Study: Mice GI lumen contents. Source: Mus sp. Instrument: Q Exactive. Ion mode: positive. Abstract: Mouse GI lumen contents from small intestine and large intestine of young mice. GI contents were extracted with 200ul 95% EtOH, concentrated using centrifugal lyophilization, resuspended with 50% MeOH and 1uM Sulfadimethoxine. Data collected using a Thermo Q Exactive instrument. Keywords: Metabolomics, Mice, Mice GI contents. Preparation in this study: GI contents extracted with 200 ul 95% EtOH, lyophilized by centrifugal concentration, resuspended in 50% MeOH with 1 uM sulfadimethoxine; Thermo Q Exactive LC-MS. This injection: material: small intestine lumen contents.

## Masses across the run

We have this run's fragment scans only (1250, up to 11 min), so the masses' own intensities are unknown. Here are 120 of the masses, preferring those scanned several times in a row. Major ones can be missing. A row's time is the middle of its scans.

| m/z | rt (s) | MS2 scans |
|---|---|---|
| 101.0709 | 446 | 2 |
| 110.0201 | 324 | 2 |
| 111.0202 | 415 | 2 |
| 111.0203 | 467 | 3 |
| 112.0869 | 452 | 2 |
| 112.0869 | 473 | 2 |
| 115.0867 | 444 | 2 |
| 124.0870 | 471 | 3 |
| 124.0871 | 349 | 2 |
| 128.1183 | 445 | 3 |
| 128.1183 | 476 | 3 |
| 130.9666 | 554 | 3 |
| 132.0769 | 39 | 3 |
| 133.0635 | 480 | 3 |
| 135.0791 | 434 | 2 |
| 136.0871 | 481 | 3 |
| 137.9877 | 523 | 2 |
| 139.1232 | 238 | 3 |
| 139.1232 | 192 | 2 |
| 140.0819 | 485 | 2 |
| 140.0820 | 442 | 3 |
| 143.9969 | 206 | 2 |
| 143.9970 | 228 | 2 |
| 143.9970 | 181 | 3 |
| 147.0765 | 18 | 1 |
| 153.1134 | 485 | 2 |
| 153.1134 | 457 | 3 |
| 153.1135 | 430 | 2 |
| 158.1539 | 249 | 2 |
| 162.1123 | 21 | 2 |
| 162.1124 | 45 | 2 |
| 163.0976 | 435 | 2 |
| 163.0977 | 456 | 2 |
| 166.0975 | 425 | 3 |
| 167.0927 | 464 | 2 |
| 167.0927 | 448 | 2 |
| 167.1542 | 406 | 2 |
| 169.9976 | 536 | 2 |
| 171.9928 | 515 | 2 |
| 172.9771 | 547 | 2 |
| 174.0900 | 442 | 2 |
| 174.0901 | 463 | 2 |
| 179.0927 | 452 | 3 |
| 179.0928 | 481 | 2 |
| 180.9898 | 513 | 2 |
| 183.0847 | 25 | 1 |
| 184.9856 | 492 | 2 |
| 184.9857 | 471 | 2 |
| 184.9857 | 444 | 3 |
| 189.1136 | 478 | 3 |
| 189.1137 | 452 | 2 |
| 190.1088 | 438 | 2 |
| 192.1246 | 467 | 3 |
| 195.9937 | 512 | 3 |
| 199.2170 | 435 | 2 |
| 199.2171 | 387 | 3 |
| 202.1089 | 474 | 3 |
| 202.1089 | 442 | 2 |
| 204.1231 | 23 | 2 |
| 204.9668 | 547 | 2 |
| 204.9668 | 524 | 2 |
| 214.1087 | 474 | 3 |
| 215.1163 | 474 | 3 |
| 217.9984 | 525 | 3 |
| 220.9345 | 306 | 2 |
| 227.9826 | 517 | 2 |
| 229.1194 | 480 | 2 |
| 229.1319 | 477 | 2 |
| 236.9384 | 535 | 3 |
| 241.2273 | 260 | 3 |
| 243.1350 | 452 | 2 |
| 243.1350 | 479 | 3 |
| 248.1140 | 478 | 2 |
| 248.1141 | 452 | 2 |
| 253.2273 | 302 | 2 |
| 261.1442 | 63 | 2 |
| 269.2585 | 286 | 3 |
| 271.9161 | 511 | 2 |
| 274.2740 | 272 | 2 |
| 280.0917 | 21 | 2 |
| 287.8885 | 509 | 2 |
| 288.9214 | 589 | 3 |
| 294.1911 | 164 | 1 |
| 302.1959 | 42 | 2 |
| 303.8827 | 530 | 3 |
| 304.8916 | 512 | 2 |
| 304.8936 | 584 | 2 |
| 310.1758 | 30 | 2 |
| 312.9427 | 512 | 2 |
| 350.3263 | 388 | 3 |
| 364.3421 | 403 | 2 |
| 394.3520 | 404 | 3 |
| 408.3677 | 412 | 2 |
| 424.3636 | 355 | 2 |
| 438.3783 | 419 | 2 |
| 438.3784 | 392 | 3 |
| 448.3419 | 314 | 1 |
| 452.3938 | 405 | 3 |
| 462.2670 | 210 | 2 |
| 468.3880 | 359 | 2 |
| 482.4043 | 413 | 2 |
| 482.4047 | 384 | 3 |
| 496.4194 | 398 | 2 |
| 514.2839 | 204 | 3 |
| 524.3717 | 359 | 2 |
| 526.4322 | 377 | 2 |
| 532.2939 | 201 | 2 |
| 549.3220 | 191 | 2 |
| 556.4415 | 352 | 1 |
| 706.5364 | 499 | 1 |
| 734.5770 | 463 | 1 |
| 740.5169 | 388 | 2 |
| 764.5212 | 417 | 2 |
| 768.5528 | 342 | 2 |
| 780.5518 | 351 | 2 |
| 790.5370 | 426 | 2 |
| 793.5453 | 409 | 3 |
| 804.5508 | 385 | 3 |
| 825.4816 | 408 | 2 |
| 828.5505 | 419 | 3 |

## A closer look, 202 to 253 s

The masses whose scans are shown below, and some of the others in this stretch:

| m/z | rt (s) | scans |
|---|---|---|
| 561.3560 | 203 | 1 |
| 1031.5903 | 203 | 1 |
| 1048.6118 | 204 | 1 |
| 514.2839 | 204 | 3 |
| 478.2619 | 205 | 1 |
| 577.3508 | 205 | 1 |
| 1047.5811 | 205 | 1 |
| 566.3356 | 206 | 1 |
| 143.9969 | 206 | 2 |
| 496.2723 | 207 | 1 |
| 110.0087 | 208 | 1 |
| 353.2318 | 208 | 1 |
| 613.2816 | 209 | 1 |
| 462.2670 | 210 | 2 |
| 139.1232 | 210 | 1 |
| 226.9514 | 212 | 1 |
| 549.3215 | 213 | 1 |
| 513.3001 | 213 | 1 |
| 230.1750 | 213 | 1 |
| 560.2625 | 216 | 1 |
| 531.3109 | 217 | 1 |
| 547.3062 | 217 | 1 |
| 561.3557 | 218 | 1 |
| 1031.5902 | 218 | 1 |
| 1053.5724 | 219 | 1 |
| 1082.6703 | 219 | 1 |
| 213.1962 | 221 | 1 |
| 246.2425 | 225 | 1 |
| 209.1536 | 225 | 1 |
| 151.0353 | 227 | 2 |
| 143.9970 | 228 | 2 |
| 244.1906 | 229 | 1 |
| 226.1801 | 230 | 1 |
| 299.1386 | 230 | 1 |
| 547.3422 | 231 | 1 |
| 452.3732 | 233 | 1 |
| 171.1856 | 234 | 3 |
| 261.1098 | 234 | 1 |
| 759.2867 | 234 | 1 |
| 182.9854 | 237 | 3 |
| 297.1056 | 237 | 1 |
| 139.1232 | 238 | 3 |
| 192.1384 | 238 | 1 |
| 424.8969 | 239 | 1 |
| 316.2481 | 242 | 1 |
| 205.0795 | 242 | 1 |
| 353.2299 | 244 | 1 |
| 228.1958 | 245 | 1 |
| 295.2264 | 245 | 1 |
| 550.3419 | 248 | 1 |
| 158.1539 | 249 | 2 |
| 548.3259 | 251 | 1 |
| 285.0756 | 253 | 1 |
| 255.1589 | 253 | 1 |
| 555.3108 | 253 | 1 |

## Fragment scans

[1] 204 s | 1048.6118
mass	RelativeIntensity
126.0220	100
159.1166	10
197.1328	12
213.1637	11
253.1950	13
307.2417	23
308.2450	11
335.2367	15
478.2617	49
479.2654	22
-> By mass alone: 159.1166 C12H15+. Formula: undetermined. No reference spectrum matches.

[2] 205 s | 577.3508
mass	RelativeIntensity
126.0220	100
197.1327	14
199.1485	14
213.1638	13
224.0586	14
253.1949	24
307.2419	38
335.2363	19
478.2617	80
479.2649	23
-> Likely formula C28H49NO8S ([M+NH4]+, ion C28H53N2O8S+). Likely class: Steroids and steroid derivatives.
Peaks: 478.2617 C26H40NO5S+; 335.2363 C16H35N2O3S+; 253.1949 C19H25+; 224.0586 C7H14NO5S+; 213.1638 C16H21+; 199.1485 C15H19+; 197.1327 C15H17+; 126.0220 C2H8NO3S+

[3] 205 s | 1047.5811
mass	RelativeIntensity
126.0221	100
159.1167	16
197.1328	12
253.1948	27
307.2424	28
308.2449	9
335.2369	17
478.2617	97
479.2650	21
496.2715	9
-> By mass alone: 159.1167 C12H15+. Formula: undetermined. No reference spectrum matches.

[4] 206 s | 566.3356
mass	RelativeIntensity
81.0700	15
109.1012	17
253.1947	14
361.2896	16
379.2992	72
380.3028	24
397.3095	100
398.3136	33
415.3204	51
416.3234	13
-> Ion formula probably C27H52NO9S+.

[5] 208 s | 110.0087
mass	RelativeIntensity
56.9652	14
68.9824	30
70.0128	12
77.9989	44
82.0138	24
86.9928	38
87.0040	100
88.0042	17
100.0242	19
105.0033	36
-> Reads as magnesium adduct ion (MgC3H4NO2+).

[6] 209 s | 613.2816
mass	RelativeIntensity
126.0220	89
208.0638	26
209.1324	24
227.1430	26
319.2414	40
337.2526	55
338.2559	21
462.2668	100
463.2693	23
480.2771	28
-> Composition C26H49N2O10S2+; not identified further.
Peaks: 227.1430 C16H19O+; 208.0638 C7H14NO4S+; 126.0220 C2H8NO3S+

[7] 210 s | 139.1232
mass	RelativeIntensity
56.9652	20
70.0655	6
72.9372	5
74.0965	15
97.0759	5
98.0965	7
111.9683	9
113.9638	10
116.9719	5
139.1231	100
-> Ion formula probably C8H15N2+. The call may need more than this one scan.

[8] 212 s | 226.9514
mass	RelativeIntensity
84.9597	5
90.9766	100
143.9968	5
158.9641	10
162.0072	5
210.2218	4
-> Likely salt cluster ion.

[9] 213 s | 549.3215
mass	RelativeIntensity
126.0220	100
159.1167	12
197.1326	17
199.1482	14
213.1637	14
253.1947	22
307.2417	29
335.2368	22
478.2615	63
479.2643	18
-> Likely formula C26H45NO8S ([M+NH4]+, ion C26H49N2O8S+). Likely class: Steroids and steroid derivatives.
Possible structures for C26H45NO8S [M+NH4]+ (probability): CC(CC(O)C(=O)NCCS(=O)(=O)O)C1CCC2C3C(O)CC4CC(O)CCC4(C)C3CC(O)C12C, p=0.11; CC(CC(O)C(=O)NCCS(=O)(=O)O)C1CC(O)C2C3C(O)CC4CC(O)CCC4(C)C3CCC12C, p=0.03; not listed, p=0.86
Peaks: 478.2615 C26H40NO5S+; 253.1947 C19H25+; 213.1637 C16H21+; 199.1482 C15H19+; 197.1326 C15H17+; 159.1167 C12H15+; 126.0220 C2H8NO3S+

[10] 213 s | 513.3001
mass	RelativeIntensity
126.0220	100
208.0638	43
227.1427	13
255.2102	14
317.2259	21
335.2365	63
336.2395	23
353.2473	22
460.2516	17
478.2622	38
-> Ion formula probably C26H45N2O6S+. Another ion of the same compound would help confirm this.
Peaks: 478.2622 C26H40NO5S+ (H2O + NH3 lost); 460.2516 C26H38NO4S+ (2 H2O + NH3 lost); 255.2102 C19H27+; 227.1427 C16H19O+; 208.0638 C7H14NO4S+; 126.0220 C2H8NO3S+

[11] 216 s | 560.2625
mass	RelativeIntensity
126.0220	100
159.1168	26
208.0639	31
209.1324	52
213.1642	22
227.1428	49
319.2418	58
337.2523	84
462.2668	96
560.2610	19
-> By mass alone: 159.1168 C12H15+. Formula: undetermined. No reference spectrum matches.

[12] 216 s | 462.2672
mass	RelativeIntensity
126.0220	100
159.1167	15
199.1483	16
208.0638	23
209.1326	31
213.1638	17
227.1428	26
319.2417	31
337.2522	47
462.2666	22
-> Ion formula probably C26H40NO4S+. May be an in-source fragment.
Peaks: 462.2666 C26H40NO4S+ (precursor); 337.2522 C24H33O+ (C2H7NO3S lost); 319.2417 C24H31+; 227.1428 C16H19O+; 213.1638 C16H21+; 209.1326 C16H17+; 208.0638 C7H14NO4S+; 199.1483 C15H19+; 159.1167 C12H15+; 126.0220 C2H8NO3S+

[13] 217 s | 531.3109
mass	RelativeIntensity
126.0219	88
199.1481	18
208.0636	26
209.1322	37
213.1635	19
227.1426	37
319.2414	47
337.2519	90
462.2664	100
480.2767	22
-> Ion formula probably C26H47N2O7S+. A better scan would help confirm this.
Peaks: 227.1426 C16H19O+; 213.1635 C16H21+; 208.0636 C7H14NO4S+; 199.1481 C15H19+; 126.0219 C2H8NO3S+

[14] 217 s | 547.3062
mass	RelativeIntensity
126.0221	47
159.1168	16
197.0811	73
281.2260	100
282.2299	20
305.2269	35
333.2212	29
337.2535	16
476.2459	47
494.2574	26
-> By mass alone: 159.1168 C12H15+. Formula: undetermined. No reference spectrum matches.

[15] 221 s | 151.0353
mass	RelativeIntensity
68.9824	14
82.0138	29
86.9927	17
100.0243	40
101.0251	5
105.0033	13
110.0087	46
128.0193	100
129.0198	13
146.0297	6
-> Reads as magnesium adduct ion (MgC5H7N2O2+).

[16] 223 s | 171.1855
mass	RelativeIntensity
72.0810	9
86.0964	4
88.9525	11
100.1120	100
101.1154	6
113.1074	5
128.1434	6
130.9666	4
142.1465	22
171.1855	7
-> Likely formula C10H22N2 ([M+H]+, ion C10H23N2+).
Possible structures for C10H22N2 [M+H]+ (probability): N,N,N',N'-tetraethylethene-1,2-diamine, CCN(C=CN(CC)CC)CC, p=0.17; not listed, p=0.83
Peaks: 171.1855 C10H23N2+ (precursor); 128.1434 C8H18N+ (C2H5N lost); 113.1074 C6H13N2+ (C4H10 lost); 100.1120 C6H14N+ (C4H9N lost); 86.0964 C5H12N+ (C5H11N lost); 72.0810 C4H10N+ (C6H13N lost)

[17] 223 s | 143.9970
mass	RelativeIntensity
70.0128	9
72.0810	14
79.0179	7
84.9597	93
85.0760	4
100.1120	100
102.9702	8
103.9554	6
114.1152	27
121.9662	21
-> Likely inorganic or metal-containing ion. A better scan would help confirm this.

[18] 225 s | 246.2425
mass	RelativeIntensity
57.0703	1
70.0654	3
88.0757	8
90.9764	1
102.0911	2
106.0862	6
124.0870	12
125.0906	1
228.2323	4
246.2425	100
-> Composition C14H32NO2+; not identified further.
Peaks: 246.2425 C14H32NO2+ (precursor); 228.2323 C14H30NO+ (H2O lost); 57.0703 C4H9+ (C10H23NO2 lost)

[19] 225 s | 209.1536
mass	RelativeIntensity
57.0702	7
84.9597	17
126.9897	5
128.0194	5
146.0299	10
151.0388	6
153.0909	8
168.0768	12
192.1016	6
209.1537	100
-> Composition C13H21O2+; not identified further. A better scan would help confirm this.

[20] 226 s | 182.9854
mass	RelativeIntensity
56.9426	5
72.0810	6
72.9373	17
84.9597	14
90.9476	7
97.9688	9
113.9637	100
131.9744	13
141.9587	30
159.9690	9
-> Likely inorganic or metal-containing ion.

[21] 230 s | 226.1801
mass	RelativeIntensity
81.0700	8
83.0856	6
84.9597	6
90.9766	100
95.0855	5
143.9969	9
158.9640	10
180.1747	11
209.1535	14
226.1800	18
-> Ion formula probably C13H24NO2+. Much of the strong signal is not assigned to this ion.

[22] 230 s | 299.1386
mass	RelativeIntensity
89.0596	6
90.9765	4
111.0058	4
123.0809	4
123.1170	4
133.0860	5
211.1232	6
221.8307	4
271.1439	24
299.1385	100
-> Ion formula probably C17H19N2O3+.
Peaks: 299.1385 C17H19N2O3+ (precursor); 271.1439 C16H19N2O2+ (CO lost); 211.1232 C14H15N2+ (C3H4O3 lost); 123.1170 C9H15+ (C8H4N2O3 lost); 123.0809 C8H11O+ (C9H8N2O2 lost)

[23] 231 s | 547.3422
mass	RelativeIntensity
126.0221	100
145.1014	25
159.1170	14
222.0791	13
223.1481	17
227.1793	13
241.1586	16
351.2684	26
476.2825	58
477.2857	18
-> Likely formula C27H47NO7S ([M+NH4]+, ion C27H51N2O7S+).
Possible structures for C27H47NO7S [M+NH4]+ (probability): CC(CCCC(=O)NCCS(=O)(=O)O)C1CCC2C3C(O)CC4CC(O)CCC4(C)C3CC(O)C12C (in silico), p=0.12; not listed, p=0.88
Peaks: 476.2825 C27H42NO4S+; 241.1586 C17H21O+; 227.1793 C17H23+; 222.0791 C8H16NO4S+; 159.1170 C12H15+; 145.1014 C11H13+; 126.0221 C2H8NO3S+

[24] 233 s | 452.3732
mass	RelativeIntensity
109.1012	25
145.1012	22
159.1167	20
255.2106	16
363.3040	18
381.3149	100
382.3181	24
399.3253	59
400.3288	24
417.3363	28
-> Likely formula C27H46O4 ([M+NH4]+, ion C27H50NO4+).
Possible structures for C27H46O4 [M+NH4]+ (probability): 3alpha,7alpha,12alpha-trihydroxy-5beta-cholestan-26-al, CC(C=O)CCCC(C)C1CCC2C3C(O)CC4CC(O)CCC4(C)C3CC(O)C12C, p=0.12; 5-Cholestene-3beta,7alpha,12alpha,25-tetrol, CC(CCCC(C)(C)O)C1CCC2C3C(O)C=C4CC(O)CCC4(C)C3CC(O)C12C, p=0.04; CC(CCC(O)C(C)(C)O)C1CCC2C3C(O)CC4CC(=O)CCC4(C)C3CCC12C, p=0.03; not listed, p=0.81
Peaks: 417.3363 C27H45O3+ (H2O + NH3 lost); 399.3253 C27H43O2+ (2 H2O + NH3 lost); 381.3149 C27H41O+; 363.3040 C27H39+; 159.1167 C12H15+; 145.1012 C11H13+; 109.1012 C8H13+

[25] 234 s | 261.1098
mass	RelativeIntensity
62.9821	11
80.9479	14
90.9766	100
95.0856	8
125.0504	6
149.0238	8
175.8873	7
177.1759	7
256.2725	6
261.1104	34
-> Likely inorganic or metal-containing ion.

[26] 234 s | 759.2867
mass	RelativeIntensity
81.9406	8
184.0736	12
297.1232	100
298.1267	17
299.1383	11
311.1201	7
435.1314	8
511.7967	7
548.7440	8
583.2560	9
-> Likely formula C39H42N4O12 ([M+H]+, ion C39H43N4O12+). A better scan would help confirm this.
Peaks: 583.2560 C33H35N4O6+ (C6H8O6 lost); 311.1201 C9H19N4O8+; 299.1383 C17H19N2O3+; 297.1232 C17H17N2O3+

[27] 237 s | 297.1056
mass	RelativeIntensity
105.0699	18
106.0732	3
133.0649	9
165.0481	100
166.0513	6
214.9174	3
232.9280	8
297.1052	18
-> By mass alone: 105.0699 C8H9+. Candidate ion formulas, none certain: C17H17N2OS+ 0.36. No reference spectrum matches.

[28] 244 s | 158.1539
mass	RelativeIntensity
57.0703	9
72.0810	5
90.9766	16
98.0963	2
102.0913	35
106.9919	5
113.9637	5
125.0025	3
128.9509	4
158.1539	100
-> Likely formula C9H19NO ([M+H]+, ion C9H20NO+).
Possible structures for C9H19NO [M+H]+ (probability): N-(2-methylpropyl)pentanamide, CCCCC(=O)NCC(C)C, p=0.11; 3-methyl-N-(2-methylpropyl)butanamide, CC(C)CNC(=O)CC(C)C, p=0.08; N,N-dibutylformamide, CCCCN(C=O)CCCC, p=0.04; not listed, p=0.77
Peaks: 158.1539 C9H20NO+ (precursor); 102.0913 C5H12NO+ (C4H8 lost); 98.0963 C6H12N+ (C3H8O lost); 72.0810 C4H10N+ (C5H10O lost); 57.0703 C4H9+ (C5H11NO lost)

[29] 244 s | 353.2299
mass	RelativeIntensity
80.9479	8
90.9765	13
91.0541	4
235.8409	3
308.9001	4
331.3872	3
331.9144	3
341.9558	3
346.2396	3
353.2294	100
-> Ion formula probably C18H34NaO5+. A better scan would help confirm this.

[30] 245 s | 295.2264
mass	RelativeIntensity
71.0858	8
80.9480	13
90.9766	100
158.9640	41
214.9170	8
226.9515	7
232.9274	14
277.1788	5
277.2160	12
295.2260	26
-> Composition C18H31O3+; not identified further. A better scan would help confirm this. Much of the strong signal is not assigned to this ion.

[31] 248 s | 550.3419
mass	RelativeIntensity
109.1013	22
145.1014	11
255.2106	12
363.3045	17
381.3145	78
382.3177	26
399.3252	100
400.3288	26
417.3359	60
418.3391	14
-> Likely formula C27H48O8S ([M+NH4]+, ion C27H52NO8S+).

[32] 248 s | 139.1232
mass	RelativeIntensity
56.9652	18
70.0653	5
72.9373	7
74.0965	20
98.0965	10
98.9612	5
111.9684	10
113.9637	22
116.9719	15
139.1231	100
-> Ion formula probably C8H15N2+. The call may need more than this one scan.

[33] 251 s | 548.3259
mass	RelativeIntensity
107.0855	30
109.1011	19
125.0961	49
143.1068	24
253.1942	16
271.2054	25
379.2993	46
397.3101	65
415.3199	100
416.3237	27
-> Ion formula probably C27H50NO8S+. A better scan would help confirm this.

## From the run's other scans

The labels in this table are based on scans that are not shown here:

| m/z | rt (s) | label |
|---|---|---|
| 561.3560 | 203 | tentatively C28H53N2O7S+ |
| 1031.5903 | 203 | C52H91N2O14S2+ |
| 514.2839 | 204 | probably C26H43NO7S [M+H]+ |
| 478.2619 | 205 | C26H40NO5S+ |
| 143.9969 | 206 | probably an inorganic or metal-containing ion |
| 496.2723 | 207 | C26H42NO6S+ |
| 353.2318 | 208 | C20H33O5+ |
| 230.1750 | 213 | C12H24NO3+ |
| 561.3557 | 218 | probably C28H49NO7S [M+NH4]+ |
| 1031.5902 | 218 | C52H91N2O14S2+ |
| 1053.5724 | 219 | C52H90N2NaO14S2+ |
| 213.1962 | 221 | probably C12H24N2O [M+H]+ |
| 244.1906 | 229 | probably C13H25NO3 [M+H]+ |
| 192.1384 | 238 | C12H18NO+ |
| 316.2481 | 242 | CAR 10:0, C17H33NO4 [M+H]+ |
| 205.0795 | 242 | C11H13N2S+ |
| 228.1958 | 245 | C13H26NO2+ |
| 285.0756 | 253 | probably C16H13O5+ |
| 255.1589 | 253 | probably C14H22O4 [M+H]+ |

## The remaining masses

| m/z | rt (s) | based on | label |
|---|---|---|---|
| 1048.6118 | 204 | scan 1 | unassigned |
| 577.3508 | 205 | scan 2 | probably C28H49NO8S [M+NH4]+ |
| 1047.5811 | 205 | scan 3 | unassigned |
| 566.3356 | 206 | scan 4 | tentatively C27H52NO9S+ |
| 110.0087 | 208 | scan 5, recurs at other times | probably a magnesium adduct ion (perhaps background, or a peak's tail) |
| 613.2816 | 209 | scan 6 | C26H49N2O10S2+ |
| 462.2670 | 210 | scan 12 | tentatively C26H40NO4S+ |
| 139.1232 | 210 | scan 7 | tentatively C8H15N2+ |
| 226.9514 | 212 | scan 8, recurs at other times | probably a salt cluster ion (perhaps background, or a peak's tail) |
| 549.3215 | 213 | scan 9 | probably C26H45NO8S [M+NH4]+ |
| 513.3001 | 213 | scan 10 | tentatively C26H45N2O6S+ |
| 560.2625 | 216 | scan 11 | unassigned |
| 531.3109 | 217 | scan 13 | tentatively C26H47N2O7S+ |
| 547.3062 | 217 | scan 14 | unassigned |
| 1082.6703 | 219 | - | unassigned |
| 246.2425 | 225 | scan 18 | C14H32NO2+ |
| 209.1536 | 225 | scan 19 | probably C13H21O2+ |
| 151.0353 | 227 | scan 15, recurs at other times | probably a magnesium adduct ion (perhaps background, or a peak's tail) |
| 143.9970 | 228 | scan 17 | probably an inorganic or metal-containing ion |
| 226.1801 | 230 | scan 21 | tentatively C13H24NO2+ (the spectrum may be mixed) |
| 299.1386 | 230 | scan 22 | tentatively C17H19N2O3+ |
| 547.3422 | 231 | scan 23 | probably C27H47NO7S [M+NH4]+ |
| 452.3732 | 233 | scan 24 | probably C27H46O4 [M+NH4]+ |
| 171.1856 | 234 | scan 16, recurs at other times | probably C10H22N2 [M+H]+ (perhaps background, or a peak's tail) |
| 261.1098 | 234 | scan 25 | probably an inorganic or metal-containing ion |
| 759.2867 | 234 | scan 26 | probably C39H42N4O12 [M+H]+ |
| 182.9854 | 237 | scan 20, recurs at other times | probably an inorganic or metal-containing ion (perhaps background, or a peak's tail) |
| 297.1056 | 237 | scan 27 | unassigned |
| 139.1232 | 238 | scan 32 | tentatively C8H15N2+ |
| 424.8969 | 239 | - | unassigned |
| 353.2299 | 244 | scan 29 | tentatively C18H34NaO5+ |
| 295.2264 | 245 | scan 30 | probably C18H31O3+ (the spectrum may be mixed) |
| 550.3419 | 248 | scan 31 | probably C27H48O8S [M+NH4]+ |
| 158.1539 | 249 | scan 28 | probably C9H19NO [M+H]+ |
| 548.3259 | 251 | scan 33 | tentatively C27H50NO8S+ |
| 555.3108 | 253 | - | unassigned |